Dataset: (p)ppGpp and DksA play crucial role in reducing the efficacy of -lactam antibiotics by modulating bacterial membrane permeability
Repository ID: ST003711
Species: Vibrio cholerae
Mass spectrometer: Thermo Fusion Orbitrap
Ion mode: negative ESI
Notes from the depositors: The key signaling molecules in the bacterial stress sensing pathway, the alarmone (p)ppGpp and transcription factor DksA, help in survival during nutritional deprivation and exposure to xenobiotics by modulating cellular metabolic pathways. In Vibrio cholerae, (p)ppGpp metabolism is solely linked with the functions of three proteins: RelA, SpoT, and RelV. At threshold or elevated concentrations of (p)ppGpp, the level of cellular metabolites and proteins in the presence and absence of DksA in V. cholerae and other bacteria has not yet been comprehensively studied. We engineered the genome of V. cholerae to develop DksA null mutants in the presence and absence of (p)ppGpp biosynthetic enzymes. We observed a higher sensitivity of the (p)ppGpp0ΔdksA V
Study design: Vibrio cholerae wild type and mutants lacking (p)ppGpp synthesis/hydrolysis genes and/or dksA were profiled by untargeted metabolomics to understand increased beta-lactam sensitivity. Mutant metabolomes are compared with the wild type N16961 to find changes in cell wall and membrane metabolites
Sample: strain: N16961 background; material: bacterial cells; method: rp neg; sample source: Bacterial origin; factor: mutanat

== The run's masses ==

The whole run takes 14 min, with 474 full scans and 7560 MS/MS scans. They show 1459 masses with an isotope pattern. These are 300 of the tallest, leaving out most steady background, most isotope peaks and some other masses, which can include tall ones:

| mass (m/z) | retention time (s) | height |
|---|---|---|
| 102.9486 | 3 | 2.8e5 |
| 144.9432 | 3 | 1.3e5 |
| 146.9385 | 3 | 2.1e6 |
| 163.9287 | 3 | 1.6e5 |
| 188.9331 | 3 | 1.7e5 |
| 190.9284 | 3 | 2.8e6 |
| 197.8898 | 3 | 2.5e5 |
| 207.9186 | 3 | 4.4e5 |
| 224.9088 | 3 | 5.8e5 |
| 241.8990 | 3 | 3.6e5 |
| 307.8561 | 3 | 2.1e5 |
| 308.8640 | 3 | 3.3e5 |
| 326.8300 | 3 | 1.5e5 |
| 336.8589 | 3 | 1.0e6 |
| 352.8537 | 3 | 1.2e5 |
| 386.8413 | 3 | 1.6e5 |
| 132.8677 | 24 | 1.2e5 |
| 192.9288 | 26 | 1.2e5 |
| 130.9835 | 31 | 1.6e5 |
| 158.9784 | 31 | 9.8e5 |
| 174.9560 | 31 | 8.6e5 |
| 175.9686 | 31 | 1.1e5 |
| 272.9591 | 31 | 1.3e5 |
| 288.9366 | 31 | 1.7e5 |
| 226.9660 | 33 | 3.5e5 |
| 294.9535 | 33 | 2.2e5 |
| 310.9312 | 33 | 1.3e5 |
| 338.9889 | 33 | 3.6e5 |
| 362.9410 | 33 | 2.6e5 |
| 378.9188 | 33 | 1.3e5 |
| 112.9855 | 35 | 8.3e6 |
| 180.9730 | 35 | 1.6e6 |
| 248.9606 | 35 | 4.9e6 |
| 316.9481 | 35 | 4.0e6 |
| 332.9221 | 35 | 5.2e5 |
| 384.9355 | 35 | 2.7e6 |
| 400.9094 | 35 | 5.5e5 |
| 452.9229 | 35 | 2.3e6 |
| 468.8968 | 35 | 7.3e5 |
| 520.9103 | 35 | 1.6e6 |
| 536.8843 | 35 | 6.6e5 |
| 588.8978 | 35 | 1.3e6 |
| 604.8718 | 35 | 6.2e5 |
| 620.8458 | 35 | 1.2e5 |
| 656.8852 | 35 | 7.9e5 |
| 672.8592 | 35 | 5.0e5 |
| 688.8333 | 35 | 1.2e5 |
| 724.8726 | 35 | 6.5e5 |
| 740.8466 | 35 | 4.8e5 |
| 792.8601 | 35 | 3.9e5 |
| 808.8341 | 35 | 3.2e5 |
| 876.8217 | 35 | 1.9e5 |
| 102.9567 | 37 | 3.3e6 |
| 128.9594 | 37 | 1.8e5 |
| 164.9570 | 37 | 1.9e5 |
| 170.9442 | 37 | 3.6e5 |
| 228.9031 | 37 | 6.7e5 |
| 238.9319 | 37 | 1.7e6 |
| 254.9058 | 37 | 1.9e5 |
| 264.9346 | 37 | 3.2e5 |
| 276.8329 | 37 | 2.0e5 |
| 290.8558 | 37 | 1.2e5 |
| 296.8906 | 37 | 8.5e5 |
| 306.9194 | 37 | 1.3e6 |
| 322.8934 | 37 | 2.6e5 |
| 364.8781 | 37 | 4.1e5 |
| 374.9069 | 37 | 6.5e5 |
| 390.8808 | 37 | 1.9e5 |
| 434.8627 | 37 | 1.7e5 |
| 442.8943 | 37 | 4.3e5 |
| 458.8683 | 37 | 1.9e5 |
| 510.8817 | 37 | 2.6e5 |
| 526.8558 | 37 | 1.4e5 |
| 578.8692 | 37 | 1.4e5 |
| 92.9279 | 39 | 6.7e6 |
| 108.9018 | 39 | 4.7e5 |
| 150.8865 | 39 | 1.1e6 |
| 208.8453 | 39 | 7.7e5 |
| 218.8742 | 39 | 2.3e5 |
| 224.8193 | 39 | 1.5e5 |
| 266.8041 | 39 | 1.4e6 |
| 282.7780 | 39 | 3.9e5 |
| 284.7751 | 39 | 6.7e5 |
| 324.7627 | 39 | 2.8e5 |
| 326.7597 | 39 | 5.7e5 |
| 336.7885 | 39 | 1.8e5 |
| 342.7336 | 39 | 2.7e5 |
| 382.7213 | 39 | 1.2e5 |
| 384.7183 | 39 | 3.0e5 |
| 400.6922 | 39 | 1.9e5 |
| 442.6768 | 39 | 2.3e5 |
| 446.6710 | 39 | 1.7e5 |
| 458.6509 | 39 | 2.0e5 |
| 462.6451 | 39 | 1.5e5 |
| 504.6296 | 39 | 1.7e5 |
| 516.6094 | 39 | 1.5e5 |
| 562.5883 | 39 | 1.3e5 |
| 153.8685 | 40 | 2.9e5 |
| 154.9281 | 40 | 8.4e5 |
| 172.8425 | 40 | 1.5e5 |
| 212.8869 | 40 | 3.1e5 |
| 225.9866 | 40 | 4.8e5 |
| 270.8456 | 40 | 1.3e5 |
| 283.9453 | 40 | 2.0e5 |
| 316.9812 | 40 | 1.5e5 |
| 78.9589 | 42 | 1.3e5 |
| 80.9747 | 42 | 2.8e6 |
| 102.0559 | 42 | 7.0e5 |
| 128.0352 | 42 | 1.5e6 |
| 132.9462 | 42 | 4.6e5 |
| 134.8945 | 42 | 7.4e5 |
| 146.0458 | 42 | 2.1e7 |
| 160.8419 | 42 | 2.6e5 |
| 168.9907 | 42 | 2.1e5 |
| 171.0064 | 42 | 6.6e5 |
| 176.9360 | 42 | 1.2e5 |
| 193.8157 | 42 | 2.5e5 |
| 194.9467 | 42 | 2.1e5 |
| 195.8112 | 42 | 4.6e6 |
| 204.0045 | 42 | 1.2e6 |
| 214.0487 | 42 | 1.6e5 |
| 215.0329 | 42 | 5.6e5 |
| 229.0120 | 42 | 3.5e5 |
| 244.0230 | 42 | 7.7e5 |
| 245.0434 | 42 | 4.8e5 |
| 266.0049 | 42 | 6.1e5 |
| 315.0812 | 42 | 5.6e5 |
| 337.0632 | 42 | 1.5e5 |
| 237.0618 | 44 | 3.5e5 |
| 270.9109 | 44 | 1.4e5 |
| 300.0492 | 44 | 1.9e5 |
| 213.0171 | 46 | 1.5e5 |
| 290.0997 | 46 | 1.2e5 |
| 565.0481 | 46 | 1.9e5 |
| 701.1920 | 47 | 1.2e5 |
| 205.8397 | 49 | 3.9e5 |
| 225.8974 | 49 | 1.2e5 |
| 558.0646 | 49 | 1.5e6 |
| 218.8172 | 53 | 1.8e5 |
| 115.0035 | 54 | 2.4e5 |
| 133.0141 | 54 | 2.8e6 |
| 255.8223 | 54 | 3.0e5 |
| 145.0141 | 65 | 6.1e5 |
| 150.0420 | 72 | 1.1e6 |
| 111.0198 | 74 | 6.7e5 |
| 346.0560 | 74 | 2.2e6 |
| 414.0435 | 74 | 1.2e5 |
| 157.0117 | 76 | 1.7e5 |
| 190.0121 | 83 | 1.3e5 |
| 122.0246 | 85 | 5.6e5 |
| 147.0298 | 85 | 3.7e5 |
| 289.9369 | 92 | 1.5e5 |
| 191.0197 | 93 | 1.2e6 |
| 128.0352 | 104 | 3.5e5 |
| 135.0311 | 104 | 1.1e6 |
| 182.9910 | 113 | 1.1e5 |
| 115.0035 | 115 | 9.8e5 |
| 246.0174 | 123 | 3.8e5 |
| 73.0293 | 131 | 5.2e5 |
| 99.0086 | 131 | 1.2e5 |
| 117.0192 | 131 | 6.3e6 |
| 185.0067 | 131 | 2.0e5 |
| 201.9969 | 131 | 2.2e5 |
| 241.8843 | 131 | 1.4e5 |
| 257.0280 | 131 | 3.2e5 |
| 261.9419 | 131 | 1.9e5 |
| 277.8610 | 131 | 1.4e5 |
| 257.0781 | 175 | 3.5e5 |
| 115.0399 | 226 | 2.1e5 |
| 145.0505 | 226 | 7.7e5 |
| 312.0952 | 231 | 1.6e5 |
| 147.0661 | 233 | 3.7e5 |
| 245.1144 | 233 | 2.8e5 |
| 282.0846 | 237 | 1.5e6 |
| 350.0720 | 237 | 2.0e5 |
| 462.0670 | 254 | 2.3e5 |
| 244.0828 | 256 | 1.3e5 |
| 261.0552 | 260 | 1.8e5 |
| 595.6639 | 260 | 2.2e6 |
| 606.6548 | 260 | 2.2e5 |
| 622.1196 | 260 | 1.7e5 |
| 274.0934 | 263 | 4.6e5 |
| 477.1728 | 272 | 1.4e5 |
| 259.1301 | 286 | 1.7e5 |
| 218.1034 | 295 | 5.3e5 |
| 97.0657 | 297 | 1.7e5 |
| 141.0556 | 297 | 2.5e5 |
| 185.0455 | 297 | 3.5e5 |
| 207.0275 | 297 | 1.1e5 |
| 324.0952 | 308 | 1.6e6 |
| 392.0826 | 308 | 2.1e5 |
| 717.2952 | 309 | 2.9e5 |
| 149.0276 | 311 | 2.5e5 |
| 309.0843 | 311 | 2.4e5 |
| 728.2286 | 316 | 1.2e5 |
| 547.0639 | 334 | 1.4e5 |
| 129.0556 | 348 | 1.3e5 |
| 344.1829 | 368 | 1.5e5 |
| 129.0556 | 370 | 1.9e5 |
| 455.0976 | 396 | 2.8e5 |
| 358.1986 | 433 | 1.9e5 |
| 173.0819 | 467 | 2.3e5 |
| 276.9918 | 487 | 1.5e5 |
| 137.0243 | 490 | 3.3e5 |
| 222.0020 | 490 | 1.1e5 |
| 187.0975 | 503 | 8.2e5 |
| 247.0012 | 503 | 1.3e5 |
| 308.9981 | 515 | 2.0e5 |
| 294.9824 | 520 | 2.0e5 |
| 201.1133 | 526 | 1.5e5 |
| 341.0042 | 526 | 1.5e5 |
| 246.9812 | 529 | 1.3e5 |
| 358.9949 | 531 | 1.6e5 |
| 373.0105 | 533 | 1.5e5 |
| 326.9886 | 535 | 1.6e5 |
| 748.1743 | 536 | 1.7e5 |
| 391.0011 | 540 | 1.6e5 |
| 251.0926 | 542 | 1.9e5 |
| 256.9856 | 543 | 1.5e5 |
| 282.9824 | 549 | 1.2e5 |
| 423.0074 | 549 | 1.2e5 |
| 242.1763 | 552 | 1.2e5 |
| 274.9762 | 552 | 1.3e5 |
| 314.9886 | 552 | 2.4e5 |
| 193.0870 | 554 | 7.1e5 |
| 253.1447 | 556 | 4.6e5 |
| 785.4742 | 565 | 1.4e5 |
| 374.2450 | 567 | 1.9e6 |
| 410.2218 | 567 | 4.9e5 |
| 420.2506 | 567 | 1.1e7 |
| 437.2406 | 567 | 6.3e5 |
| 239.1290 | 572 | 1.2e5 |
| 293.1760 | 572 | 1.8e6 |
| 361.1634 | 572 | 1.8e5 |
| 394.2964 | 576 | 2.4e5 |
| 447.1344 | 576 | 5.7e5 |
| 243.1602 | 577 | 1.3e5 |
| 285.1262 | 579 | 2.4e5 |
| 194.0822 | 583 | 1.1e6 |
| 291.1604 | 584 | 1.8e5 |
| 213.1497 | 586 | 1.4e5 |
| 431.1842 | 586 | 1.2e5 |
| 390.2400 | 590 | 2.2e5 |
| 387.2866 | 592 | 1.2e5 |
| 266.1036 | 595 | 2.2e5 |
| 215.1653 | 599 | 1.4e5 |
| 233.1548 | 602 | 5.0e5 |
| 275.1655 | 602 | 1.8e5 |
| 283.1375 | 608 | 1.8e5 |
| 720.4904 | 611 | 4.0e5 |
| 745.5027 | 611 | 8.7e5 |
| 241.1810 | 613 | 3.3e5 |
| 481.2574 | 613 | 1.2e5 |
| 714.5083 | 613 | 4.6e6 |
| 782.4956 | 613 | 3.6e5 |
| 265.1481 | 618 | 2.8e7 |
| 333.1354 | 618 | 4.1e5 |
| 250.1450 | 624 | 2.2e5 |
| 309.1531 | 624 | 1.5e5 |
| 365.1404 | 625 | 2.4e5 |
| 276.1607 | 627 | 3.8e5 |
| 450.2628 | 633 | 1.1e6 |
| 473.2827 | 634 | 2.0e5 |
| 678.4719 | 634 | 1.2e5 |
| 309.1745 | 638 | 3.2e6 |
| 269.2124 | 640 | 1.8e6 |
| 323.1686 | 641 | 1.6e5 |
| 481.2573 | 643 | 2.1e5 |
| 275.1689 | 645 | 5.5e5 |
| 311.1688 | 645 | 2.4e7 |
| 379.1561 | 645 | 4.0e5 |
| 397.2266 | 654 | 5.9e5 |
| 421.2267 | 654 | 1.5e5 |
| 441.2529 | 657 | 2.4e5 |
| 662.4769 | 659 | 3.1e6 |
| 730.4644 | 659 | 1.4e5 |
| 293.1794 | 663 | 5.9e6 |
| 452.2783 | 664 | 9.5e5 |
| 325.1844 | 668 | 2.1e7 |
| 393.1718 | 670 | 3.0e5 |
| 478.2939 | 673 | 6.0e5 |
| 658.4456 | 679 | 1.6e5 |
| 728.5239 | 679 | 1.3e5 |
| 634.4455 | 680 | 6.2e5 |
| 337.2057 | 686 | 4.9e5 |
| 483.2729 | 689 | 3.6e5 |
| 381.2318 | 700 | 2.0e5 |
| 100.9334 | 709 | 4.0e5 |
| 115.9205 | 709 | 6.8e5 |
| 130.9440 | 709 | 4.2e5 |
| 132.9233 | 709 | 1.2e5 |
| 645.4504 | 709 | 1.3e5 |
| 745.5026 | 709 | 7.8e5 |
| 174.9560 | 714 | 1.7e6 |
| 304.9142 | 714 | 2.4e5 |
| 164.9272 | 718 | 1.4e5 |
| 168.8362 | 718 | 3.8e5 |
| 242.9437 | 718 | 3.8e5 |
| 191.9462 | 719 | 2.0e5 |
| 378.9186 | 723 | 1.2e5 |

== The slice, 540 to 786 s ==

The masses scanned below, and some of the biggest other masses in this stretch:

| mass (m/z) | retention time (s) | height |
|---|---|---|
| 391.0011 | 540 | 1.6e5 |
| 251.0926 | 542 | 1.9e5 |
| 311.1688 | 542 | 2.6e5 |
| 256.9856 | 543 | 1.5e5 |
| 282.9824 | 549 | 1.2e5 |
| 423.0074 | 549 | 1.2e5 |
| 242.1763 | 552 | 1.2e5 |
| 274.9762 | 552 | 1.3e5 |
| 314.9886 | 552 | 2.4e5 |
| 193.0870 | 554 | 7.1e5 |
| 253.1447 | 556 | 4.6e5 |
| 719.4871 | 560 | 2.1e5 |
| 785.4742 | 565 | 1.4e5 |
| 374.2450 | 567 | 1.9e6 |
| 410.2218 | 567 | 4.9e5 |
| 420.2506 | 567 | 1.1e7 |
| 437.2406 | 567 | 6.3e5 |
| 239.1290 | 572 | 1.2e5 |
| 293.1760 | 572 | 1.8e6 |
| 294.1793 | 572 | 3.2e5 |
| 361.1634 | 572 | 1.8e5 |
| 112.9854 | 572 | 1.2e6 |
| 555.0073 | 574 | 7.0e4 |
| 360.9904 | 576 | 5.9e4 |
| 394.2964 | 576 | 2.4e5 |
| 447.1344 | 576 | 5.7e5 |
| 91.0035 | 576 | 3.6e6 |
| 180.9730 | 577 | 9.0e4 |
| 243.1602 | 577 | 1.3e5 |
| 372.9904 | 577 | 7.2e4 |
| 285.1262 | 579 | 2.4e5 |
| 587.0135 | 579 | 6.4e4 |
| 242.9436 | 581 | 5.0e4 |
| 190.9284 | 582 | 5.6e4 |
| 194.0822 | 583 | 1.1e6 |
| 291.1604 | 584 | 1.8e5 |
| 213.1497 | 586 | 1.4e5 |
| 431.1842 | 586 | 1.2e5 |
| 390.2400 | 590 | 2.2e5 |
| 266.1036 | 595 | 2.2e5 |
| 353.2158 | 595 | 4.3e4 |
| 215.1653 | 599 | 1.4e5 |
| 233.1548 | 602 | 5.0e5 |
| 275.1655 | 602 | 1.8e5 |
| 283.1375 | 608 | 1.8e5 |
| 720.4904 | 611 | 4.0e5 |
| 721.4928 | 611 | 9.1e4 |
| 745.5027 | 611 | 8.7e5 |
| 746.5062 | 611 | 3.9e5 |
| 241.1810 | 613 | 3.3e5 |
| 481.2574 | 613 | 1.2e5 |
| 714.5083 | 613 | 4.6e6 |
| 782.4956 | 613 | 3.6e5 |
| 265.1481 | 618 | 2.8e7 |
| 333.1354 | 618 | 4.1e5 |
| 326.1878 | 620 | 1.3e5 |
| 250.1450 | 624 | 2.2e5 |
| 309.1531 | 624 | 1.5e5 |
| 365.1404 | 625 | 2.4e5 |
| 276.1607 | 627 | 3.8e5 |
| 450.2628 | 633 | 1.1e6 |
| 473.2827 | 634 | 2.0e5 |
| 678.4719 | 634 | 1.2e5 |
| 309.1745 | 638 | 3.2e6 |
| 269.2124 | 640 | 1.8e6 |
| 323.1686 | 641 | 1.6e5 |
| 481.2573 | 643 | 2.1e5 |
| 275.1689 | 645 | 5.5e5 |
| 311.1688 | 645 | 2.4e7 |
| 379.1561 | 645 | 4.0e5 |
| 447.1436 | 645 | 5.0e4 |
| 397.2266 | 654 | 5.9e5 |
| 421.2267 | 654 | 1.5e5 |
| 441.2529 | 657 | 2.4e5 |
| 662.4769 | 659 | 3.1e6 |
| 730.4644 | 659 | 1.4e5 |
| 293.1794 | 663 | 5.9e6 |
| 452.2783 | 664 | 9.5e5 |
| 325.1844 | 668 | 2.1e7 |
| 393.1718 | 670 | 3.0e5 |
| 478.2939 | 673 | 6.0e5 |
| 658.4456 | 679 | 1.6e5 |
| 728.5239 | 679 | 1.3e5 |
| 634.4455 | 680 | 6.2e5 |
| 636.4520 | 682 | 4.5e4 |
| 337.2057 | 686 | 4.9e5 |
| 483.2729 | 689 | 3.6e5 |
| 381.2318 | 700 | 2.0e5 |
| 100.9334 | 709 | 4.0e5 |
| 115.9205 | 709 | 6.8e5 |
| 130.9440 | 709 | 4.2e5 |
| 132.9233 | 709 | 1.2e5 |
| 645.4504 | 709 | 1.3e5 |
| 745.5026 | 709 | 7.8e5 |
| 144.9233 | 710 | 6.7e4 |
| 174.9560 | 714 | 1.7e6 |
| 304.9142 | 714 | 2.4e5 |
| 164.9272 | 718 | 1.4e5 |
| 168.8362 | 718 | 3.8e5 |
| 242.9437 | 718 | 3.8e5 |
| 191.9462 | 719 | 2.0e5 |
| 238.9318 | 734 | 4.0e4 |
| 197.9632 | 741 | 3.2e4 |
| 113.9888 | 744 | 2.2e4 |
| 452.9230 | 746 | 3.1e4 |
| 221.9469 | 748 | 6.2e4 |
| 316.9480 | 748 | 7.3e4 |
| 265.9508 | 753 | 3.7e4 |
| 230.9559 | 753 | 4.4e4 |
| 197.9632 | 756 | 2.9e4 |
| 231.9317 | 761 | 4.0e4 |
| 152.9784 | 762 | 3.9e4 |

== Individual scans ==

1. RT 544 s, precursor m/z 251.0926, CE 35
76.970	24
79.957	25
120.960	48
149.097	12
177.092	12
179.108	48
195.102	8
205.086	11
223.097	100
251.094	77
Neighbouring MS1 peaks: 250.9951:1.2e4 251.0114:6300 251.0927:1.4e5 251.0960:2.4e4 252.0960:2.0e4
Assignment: Composition C13H15O5-; not identified further. Estimated probability 0.98.
Annotated peaks:
  149.097: C10H13O-
  177.092: C11H13O2- loss of C2H2O3
  179.108: C11H15O2- loss of C2O3
  195.102: C11H15O3- loss of C2O2
  205.086: C12H13O3- loss of CH2O2
  223.097: C12H15O4- loss of CO
  251.094: precursor

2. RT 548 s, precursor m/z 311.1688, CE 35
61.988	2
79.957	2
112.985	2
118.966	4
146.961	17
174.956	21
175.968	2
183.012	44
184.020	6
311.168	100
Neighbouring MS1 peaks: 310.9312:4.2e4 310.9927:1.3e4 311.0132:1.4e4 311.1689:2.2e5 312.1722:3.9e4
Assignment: Ion C17H27O3S-, likely [M-H]- of C17H28O3S; structure open. Estimated probability 0.99. Class: Benzene and substituted derivatives.
Annotated peaks:
  183.012: C8H7O3S-
  184.020: C8H8O3S-•
  311.168: precursor
Structure candidates for C17H28O3S [M-H]-, most likely first:
  4-undecan-3-ylbenzenesulfonic acid, CCCCCCCCC(CC)c1ccc(S(=O)(=O)O)cc1 12%
  4-undecan-6-ylbenzenesulfonic acid, CCCCCC(CCCCC)c1ccc(S(=O)(=O)O)cc1 11%
  4-undecan-2-ylbenzenesulfonic acid, CCCCCCCCCC(C)c1ccc(S(=O)(=O)O)cc1 6%
  C11-LAS, CCCCCCC(CCCC)c1ccc(S(=O)(=O)O)cc1 5%
  something else 66%

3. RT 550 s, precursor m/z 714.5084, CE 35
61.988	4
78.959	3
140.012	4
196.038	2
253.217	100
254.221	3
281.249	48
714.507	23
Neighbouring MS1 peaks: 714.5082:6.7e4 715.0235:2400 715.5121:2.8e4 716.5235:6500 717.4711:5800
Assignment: Lipid: PE 16:1_18:1 (C39H74NO8P, [M-H]-). Double-bond positions are not determined.
Annotated peaks:
  253.217: C16H29O2-
  281.249: C18H33O2-
  714.507: precursor

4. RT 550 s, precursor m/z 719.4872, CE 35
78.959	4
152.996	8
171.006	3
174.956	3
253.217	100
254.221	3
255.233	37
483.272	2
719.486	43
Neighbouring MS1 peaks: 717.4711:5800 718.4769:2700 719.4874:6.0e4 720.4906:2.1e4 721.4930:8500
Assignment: Level 3: PG 16:0_16:1 | C38H73O10P | [M-H]-. Double-bond positions are not determined.
Annotated peaks:
  78.959: O3P-
  152.996: C3H6O5P-
  253.217: C16H29O2-
  255.233: C16H31O2-
  719.486: precursor

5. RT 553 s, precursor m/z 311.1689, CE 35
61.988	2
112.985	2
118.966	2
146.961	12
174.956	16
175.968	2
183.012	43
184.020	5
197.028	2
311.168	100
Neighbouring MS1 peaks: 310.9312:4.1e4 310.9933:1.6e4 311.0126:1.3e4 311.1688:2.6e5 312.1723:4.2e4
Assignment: Ion C17H27O3S-, likely [M-H]- of C17H28O3S; structure open. Estimated probability 0.98. Class: Benzene and substituted derivatives.
Annotated peaks:
  183.012: C8H7O3S-
  184.020: C8H8O3S-•
  197.028: C9H9O3S-
  311.168: precursor
Structure candidates for C17H28O3S [M-H]-, most likely first:
  4-undecan-3-ylbenzenesulfonic acid, CCCCCCCCC(CC)c1ccc(S(=O)(=O)O)cc1 12%
  4-undecan-6-ylbenzenesulfonic acid, CCCCCC(CCCCC)c1ccc(S(=O)(=O)O)cc1 11%
  4-undecan-2-ylbenzenesulfonic acid, CCCCCCCCCC(C)c1ccc(S(=O)(=O)O)cc1 6%
  C11-LAS, CCCCCCC(CCCC)c1ccc(S(=O)(=O)O)cc1 5%
  something else 66%

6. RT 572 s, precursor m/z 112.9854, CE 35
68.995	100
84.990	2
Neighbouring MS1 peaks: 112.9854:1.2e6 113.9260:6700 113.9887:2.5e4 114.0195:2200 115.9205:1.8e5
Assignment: [M-H]- of C2HF3O2, probably Trifluoroacetic acid, O=C(O)C(F)(F)F. Estimated probability 0.81. Class: Carboxylic acids and derivatives.
Annotated peaks:
  68.995: CF3- loss of CO2
Structure candidates for C2HF3O2 [M-H]-, most likely first:
  Trifluoroacetic acid, O=C(O)C(F)(F)F 81%
  something else 19%

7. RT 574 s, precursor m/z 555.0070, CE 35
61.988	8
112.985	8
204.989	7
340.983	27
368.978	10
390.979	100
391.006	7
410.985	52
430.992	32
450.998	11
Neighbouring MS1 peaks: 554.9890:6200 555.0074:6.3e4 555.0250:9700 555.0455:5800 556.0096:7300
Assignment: Likely inorganic or metal-containing ion. Estimated probability 0.80.

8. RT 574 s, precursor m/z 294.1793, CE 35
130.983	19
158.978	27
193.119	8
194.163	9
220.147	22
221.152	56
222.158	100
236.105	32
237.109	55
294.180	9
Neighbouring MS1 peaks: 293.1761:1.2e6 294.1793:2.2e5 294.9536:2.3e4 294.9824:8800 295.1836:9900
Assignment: Composition C17H25O4-; not identified further. What was isolated is the M+1 isotope of that ion.

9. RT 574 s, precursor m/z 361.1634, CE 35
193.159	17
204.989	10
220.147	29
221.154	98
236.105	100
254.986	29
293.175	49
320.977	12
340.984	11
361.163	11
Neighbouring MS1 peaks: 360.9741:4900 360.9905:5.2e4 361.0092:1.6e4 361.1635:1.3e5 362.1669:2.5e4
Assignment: Tentatively CC(C)(C)C1=CC(O)(CCC(=O)O)C=C(C(C)(C)C)C1=O (C17H26O4, [M-H+HCOONa]-). Another ion of the same compound would help confirm this. Estimated probability 0.64.
Annotated peaks:
  193.159: C13H21O-
  220.147: C14H20O2-•
  221.154: C14H21O2-
  236.105: C13H16O4-•
  293.175: C17H25O4- loss of CHNaO2
  361.163: precursor

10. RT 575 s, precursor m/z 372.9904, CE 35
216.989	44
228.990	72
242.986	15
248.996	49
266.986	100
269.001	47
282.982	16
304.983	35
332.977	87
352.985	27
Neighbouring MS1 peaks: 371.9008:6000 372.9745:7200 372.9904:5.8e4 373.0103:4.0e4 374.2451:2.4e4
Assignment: Mass differences fit HF to 352.985. No confident formula. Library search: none.

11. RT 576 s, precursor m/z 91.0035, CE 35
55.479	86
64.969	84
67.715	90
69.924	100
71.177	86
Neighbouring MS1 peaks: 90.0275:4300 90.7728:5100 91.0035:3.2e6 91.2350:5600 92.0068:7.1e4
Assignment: Likely inorganic or metal-containing ion. A better scan would help confirm this. Estimated probability 0.78.

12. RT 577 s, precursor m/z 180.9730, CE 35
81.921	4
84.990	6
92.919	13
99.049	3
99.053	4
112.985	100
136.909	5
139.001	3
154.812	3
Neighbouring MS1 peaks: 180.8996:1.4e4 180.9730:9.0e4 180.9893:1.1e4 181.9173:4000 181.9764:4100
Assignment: [M-H+HCOONa]- of C2HF3O2, probably Trifluoroacetic acid, O=C(O)C(F)(F)F. Another ion of the same compound would help confirm this. Estimated probability 0.74.
Annotated peaks:
  84.990: CF3O- loss of C2HNaO3
  112.985: C2F3O2- loss of CHNaO2

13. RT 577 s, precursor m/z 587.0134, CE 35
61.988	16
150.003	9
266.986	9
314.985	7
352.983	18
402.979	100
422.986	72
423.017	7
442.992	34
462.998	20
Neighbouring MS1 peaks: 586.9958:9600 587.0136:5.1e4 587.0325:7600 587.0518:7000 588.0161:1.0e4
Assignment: Likely inorganic or metal-containing ion. Estimated probability 0.80.

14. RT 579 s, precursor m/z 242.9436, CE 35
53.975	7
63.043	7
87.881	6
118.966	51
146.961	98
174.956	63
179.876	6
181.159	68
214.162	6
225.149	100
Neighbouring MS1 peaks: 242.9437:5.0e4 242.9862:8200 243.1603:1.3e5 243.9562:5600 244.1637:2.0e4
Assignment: Likely inorganic or metal-containing ion. A better scan would help confirm this. Estimated probability 0.78. The spectrum may be mixed.

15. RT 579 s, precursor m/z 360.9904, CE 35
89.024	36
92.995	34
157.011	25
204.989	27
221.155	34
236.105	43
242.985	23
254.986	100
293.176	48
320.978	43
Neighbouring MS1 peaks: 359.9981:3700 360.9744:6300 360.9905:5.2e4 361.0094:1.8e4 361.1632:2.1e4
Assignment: No confident formula. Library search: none.

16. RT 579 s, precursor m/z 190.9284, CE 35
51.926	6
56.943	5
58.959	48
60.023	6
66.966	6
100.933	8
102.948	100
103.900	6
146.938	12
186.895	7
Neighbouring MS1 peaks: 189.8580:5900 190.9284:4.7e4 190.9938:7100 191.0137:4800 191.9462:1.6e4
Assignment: Likely inorganic or metal-containing ion. Estimated probability 0.80.

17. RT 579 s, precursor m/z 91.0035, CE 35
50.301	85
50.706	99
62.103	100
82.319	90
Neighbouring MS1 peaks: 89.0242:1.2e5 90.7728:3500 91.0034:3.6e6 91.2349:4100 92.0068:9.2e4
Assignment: Likely inorganic or metal-containing ion. A better scan would help confirm this. Estimated probability 0.78.

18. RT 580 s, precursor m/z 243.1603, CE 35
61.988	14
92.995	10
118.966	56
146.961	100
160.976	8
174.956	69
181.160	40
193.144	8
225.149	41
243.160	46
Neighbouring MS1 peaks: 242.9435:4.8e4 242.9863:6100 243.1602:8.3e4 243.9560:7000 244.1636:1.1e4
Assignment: Composition C13H23O4-; not identified further. Some main peaks are unassigned, so the spectrum may be mixed.

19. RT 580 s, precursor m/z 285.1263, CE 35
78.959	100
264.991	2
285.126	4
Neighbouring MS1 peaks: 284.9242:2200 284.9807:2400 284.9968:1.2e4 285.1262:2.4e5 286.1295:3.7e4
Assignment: Ion C14H22O4P-, likely [M-H]- of C14H23O4P; structure open. Estimated probability 0.85. Class: Organic phosphoric acids and derivatives. A better scan would help confirm this.
Annotated peaks:
  78.959: O3P-
  285.126: precursor
Structure candidates for C14H23O4P [M-H]-, most likely first:
  (4-octylphenyl) dihydrogen phosphate, CCCCCCCCc1ccc(OP(=O)(O)O)cc1 10%
  (2,4-ditert-butylphenyl) dihydrogen phosphate, CC(C)(C)c1ccc(OP(=O)(O)O)c(C(C)(C)C)c1 5%
  something else 85%

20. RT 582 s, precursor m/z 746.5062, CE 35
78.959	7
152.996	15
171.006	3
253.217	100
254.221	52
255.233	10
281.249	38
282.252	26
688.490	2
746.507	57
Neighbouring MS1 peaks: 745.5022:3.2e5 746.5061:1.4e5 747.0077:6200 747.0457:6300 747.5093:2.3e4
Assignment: Tentative composition C40H74O10P-.

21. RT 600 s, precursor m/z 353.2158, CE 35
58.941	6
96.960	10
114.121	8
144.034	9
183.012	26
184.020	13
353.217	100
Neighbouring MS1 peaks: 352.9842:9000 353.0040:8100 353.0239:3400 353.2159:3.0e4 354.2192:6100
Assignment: Ion C20H33O3S-, likely [M-H]- of C20H34O3S; structure open. Estimated probability 0.90. Class: Benzene and substituted derivatives. A better scan would help confirm this. The spectrum may be mixed.
Annotated peaks:
  183.012: C8H7O3S-
  184.020: C8H8O3S-•
  353.217: precursor
Structure candidates for C20H34O3S [M-H]-, most likely first:
  4-tetradecan-2-ylbenzenesulfonic acid, CCCCCCCCCCCCC(C)c1ccc(S(=O)(=O)O)cc1 15%
  4-tetradecan-3-ylbenzenesulfonic acid, CCCCCCCCCCCC(CC)c1ccc(S(=O)(=O)O)cc1 6%
  4-tetradecan-6-ylbenzenesulfonic acid, CCCCCCCCC(CCCCC)c1ccc(S(=O)(=O)O)cc1 6%
  4-tetradecan-4-ylbenzenesulfonic acid, CCCCCCCCCCC(CCC)c1ccc(S(=O)(=O)O)cc1 3%
  4-tetradecylbenzenesulfonic acid, CCCCCCCCCCCCCCc1ccc(S(=O)(=O)O)cc1 3%
  something else 67%

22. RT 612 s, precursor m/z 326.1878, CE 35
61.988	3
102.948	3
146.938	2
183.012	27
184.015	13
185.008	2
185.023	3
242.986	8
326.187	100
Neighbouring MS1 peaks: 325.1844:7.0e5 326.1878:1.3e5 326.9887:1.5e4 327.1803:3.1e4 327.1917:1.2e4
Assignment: Composition C18H29O3S-; not identified further. What was isolated is the M+1 isotope of that ion.

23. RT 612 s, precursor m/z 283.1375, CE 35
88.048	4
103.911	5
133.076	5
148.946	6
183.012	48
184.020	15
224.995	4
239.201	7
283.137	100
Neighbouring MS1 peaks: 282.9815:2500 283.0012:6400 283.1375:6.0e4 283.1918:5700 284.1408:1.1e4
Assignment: Ion C15H23O3S-, likely [M-H]- of C15H24O3S; structure open. Estimated probability 0.93. Class: Benzene and substituted derivatives. A better scan would help confirm this.
Annotated peaks:
  183.012: C8H7O3S-
  184.020: C8H8O3S-•
  283.137: precursor
Structure candidates for C15H24O3S [M-H]-, most likely first:
  4-nonan-2-ylbenzenesulfonic acid, CCCCCCCC(C)c1ccc(S(=O)(=O)O)cc1 9%
  4-(4,6-dimethylheptan-2-yl)benzenesulfonic acid, CC(C)CC(C)CC(C)c1ccc(S(=O)(=O)O)cc1 4%
  something else 87%

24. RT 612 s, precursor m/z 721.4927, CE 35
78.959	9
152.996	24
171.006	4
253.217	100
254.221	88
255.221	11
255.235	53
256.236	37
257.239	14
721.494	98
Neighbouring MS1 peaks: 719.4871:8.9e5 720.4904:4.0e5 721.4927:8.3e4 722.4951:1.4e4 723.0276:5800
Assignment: Composition C38H72O10P-; not identified further. What was isolated is the M+2 isotope of that ion.

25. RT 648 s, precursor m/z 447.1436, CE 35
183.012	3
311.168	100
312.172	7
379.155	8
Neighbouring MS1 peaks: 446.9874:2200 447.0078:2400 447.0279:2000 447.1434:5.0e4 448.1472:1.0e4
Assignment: Formula candidates: C20H24N4O6P-, score 0.19. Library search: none.

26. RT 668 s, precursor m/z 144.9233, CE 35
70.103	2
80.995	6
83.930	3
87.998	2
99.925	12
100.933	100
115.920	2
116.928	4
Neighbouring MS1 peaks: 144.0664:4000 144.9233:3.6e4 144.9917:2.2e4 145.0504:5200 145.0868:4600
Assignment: Likely inorganic or metal-containing ion. Estimated probability 0.80.

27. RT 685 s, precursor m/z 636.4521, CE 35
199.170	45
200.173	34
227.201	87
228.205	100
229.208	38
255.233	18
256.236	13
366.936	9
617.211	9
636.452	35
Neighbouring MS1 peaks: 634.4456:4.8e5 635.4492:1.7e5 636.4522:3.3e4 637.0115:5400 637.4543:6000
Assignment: Tentative composition C33H65NO8P-. What was isolated is the M+2 isotope of that ion. Estimated probability 0.52.

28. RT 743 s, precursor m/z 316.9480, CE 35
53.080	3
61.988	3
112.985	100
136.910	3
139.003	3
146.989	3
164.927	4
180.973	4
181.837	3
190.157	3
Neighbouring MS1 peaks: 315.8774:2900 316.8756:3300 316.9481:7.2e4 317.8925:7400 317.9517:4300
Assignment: Likely inorganic or metal-containing ion. Estimated probability 0.80.

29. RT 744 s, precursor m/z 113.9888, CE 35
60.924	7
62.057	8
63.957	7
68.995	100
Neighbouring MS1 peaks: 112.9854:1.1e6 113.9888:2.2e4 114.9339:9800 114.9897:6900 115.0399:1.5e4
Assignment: Tentatively Trifluoroacetic acid, O=C(O)C(F)(F)F (C2HF3O2, [M-H]-). What was isolated is the M+1 isotope of that ion. Estimated probability 0.61.

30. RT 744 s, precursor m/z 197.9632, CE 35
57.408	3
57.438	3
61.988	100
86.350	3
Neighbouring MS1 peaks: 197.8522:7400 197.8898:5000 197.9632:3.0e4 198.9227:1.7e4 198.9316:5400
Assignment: Probably not a sample metabolite as such: salt cluster ion, C2H2NO7Na2-. A better scan would help confirm this. Estimated probability 0.95.

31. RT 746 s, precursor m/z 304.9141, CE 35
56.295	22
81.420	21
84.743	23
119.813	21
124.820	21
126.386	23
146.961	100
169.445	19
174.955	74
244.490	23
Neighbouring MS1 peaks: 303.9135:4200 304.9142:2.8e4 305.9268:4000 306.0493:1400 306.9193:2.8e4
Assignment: Likely inorganic or metal-containing ion. Estimated probability 0.80.

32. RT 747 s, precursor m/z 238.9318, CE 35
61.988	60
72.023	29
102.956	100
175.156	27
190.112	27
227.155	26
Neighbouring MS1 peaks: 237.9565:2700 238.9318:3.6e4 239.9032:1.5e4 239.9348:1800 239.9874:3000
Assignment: Likely inorganic or metal-containing ion. A better scan would help confirm this. Estimated probability 0.78.

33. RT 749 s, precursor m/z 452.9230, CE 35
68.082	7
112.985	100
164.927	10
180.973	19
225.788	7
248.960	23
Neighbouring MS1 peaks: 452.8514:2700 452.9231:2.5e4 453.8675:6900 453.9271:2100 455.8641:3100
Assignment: Likely inorganic or metal-containing ion. Estimated probability 0.80.

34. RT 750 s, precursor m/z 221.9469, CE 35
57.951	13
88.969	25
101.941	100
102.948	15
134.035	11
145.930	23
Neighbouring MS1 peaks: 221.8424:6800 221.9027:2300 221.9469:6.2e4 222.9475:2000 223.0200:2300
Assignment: Likely inorganic or metal-containing ion. Estimated probability 0.80.

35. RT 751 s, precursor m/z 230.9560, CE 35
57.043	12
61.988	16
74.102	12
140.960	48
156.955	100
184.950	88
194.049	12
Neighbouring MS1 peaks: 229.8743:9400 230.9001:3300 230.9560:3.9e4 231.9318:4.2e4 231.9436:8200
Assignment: Likely inorganic or metal-containing ion. A better scan would help confirm this. Estimated probability 0.78.

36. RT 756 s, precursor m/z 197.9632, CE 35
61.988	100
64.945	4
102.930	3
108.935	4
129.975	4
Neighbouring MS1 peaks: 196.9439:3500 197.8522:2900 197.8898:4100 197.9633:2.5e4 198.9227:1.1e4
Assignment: Formula candidates: C4H5ClNO4S-, score 0.22. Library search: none.

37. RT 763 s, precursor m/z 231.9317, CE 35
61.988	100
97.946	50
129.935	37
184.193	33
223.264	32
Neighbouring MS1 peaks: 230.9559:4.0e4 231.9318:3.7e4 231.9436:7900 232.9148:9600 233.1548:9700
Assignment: Likely inorganic or metal-containing ion. Estimated probability 0.65.

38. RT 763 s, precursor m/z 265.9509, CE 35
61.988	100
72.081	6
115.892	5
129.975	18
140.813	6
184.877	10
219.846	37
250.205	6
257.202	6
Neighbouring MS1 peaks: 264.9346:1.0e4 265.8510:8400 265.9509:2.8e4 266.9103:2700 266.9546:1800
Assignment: Probably not a sample metabolite as such: salt cluster ion, C3H3NO9Na3-. Estimated probability 0.97.

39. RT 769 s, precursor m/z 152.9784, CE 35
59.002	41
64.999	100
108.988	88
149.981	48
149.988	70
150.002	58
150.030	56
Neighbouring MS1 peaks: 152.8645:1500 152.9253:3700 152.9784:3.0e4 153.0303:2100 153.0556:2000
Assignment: Likely inorganic or metal-containing ion. A better scan would help confirm this. Estimated probability 0.78.

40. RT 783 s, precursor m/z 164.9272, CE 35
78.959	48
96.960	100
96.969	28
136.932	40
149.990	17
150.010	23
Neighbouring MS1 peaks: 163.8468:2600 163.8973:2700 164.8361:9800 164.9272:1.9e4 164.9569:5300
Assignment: Likely inorganic or metal-containing ion. Estimated probability 0.80. The spectrum may be mixed.

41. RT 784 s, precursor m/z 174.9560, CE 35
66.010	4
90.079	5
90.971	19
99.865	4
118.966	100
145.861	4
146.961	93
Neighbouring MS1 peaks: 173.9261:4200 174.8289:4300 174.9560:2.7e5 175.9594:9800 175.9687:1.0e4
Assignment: Probably not a sample metabolite as such: calcium adduct ion, CaC3H3O6-. Estimated probability 0.89.

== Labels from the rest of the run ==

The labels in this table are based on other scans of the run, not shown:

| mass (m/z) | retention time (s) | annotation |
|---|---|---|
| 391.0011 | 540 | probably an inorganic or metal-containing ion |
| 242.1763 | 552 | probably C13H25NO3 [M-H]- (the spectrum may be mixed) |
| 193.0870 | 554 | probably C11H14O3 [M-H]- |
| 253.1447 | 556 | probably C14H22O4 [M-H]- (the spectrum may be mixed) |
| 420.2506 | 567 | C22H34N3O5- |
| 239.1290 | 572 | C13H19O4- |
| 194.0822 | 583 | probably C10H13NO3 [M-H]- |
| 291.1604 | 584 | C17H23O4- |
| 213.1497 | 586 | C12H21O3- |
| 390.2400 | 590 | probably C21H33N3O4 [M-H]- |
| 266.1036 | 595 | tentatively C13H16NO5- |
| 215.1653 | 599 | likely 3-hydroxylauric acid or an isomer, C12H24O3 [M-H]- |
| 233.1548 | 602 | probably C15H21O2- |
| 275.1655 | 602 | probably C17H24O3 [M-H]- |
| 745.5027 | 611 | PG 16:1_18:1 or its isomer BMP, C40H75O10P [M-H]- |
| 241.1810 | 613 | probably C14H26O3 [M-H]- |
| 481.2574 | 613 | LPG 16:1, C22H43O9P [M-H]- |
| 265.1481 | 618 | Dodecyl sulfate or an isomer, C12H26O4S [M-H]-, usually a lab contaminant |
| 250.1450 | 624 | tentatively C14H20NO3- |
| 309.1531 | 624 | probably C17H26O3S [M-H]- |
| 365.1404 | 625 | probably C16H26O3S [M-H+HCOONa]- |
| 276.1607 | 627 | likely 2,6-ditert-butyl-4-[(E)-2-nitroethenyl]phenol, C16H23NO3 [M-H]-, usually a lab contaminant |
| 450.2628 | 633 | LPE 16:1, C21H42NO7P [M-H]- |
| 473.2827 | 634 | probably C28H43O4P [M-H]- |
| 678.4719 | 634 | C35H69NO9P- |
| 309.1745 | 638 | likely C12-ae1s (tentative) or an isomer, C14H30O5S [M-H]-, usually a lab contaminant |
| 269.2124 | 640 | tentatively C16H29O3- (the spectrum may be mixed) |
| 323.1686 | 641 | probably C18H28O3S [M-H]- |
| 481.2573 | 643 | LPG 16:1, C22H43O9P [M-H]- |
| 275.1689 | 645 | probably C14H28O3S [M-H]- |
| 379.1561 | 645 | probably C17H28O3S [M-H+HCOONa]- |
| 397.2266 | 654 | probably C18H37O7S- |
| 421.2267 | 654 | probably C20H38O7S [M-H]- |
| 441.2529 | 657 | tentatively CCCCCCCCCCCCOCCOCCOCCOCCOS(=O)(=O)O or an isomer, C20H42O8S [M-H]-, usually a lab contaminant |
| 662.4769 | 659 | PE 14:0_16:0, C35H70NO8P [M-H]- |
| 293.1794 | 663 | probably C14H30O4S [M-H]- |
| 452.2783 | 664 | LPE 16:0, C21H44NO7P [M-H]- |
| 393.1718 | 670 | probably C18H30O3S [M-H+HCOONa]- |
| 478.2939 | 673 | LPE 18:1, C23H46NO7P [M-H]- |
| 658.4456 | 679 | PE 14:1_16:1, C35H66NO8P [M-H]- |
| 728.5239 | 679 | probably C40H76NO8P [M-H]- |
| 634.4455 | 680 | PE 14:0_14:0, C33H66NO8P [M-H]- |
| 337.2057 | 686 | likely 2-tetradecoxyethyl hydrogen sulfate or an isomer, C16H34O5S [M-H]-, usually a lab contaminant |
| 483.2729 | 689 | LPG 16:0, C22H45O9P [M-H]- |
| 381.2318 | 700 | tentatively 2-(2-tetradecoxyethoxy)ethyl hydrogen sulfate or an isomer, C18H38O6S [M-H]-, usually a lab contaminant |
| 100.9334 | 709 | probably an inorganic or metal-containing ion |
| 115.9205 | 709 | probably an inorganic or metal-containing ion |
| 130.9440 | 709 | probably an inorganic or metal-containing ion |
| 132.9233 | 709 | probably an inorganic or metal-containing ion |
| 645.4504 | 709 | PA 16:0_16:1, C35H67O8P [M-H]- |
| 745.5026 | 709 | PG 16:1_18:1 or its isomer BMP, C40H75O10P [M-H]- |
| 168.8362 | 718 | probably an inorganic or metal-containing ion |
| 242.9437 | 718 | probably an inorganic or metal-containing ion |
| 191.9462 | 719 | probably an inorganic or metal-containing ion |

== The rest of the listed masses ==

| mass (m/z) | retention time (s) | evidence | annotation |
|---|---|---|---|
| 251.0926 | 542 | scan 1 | C13H15O5- |
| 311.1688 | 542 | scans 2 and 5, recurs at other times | probably C17H28O3S [M-H]- (perhaps background, or a peak's tail) |
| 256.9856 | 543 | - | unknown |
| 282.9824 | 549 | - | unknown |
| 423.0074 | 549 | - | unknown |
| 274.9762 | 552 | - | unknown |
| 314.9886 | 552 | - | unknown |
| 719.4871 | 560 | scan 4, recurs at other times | PG 16:0_16:1 or its isomer BMP, C38H73O10P [M-H]- (perhaps background, or a peak's tail) |
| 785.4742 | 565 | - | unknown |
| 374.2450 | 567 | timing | probably [M-H]- of the molecule that gives 420.2506 (C21H33N3O3) |
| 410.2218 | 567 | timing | probably [M+Cl]- of the molecule that gives 420.2506 (C21H33N3O3) |
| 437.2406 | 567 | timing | probably [M+NO3]- of the molecule that gives 420.2506 (C21H33N3O3) |
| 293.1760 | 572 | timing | probably [M-H]- of the molecule that gives 361.1634 (tentatively CC(C)(C)C1=CC(O)(CCC(=O)O)C=C(C(C)(C)C)C1=O), usually a lab contaminant |
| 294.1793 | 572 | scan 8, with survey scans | probably an isotope peak of 293.1760 |
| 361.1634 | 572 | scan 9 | tentatively CC(C)(C)C1=CC(O)(CCC(=O)O)C=C(C(C)(C)C)C1=O, C17H26O4 [M-H+HCOONa]-, usually a lab contaminant |
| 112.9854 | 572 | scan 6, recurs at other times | likely Trifluoroacetic acid, C2HF3O2 [M-H]-, usually a lab contaminant (perhaps background, or a peak's tail) |
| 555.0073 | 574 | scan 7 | probably an inorganic or metal-containing ion |
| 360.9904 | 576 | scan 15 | unknown |
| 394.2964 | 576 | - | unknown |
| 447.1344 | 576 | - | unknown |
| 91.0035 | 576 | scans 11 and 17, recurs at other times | probably an inorganic or metal-containing ion (perhaps background, or a peak's tail) |
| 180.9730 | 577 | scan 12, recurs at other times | likely Trifluoroacetic acid, C2HF3O2 [M-H+HCOONa]-, usually a lab contaminant (perhaps background, or a peak's tail) |
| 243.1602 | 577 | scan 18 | probably C13H23O4- (the spectrum may be mixed) |
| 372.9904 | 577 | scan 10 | unknown |
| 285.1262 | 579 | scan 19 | probably C14H23O4P [M-H]- |
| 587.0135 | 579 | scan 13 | probably an inorganic or metal-containing ion |
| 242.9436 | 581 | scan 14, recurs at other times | probably an inorganic or metal-containing ion (perhaps background, or a peak's tail) |
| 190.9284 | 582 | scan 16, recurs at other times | probably an inorganic or metal-containing ion (perhaps background, or a peak's tail) |
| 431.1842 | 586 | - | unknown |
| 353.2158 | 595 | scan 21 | probably C20H34O3S [M-H]- (the spectrum may be mixed) |
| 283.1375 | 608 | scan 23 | probably C15H24O3S [M-H]- |
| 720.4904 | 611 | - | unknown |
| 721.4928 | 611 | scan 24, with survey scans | probably an isotope peak of 720.4904 |
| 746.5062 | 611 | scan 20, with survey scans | probably an isotope peak of 745.5027 |
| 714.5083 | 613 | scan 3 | PE 16:1_18:1, C39H74NO8P [M-H]- |
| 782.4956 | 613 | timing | probably [M-H+HCOONa]- of the molecule that gives 714.5083 (PE 16:1_18:1) |
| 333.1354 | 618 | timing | probably [M-H+HCOONa]- of the molecule that gives 265.1481 (Dodecyl sulfate or an isomer), usually a lab contaminant |
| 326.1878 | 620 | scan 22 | perhaps an isotope peak of C18H29O3S- |
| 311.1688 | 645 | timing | probably [M-H]- of the molecule that gives 379.1561 (C17H28O3S) |
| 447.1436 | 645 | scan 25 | unknown |
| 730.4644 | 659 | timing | probably [M-H+HCOONa]- of the molecule that gives 662.4769 (PE 14:0_16:0) |
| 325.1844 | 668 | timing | probably [M-H]- of the molecule that gives 393.1718 (C18H30O3S) |
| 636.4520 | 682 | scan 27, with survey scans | probably an isotope peak of 634.4455 |
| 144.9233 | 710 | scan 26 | probably an inorganic or metal-containing ion |
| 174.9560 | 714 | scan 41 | probably a calcium adduct ion |
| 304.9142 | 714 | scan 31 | probably an inorganic or metal-containing ion |
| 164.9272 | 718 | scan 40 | probably an inorganic or metal-containing ion |
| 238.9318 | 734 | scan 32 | probably an inorganic or metal-containing ion |
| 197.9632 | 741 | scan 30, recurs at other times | probably a salt cluster ion (perhaps background, or a peak's tail) |
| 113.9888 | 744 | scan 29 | perhaps an isotope peak of C2F3O2- |
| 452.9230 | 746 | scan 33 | probably an inorganic or metal-containing ion |
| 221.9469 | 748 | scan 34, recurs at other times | probably an inorganic or metal-containing ion (perhaps background, or a peak's tail) |
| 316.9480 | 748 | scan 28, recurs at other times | probably an inorganic or metal-containing ion (perhaps background, or a peak's tail) |
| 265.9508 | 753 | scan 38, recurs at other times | probably a salt cluster ion (perhaps background, or a peak's tail) |
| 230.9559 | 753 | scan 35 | probably an inorganic or metal-containing ion |
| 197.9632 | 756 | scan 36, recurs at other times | unknown (perhaps background, or a peak's tail) |
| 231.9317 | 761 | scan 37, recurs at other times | probably an inorganic or metal-containing ion (perhaps background, or a peak's tail) |
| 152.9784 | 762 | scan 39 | probably an inorganic or metal-containing ion |

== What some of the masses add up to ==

- At 567 s, 4 masses probably come from one molecule, C21H33N3O3: 420.2506 [M+HCOO]-, 374.2450 [M-H]-, 410.2218 [M+Cl]- and 437.2406 [M+NO3]-.
- At 572 s, 2 masses probably come from one molecule, tentatively CC(C)(C)C1=CC(O)(CCC(=O)O)C=C(C(C)(C)C)C1=O (C17H26O4), usually a lab contaminant: 361.1634 [M-H+HCOONa]- and 293.1760 [M-H]-.
- At 613 s, 2 masses probably come from one molecule, PE 16:1_18:1 (C39H74NO8P): 714.5083 [M-H]- and 782.4956 [M-H+HCOONa]-.
- At 618 s, 2 masses probably come from one molecule, Dodecyl sulfate or an isomer (C12H26O4S), usually a lab contaminant: 265.1481 [M-H]- and 333.1354 [M-H+HCOONa]-.
- At 645 s, 2 masses probably come from one molecule, C17H28O3S: 379.1561 [M-H+HCOONa]- and 311.1688 [M-H]-.
- At 659 s, 2 masses probably come from one molecule, PE 14:0_16:0 (C35H70NO8P): 662.4769 [M-H]- and 730.4644 [M-H+HCOONa]-.
- At 670 s, 2 masses probably come from one molecule, C18H30O3S: 393.1718 [M-H+HCOONa]- and 325.1844 [M-H]-.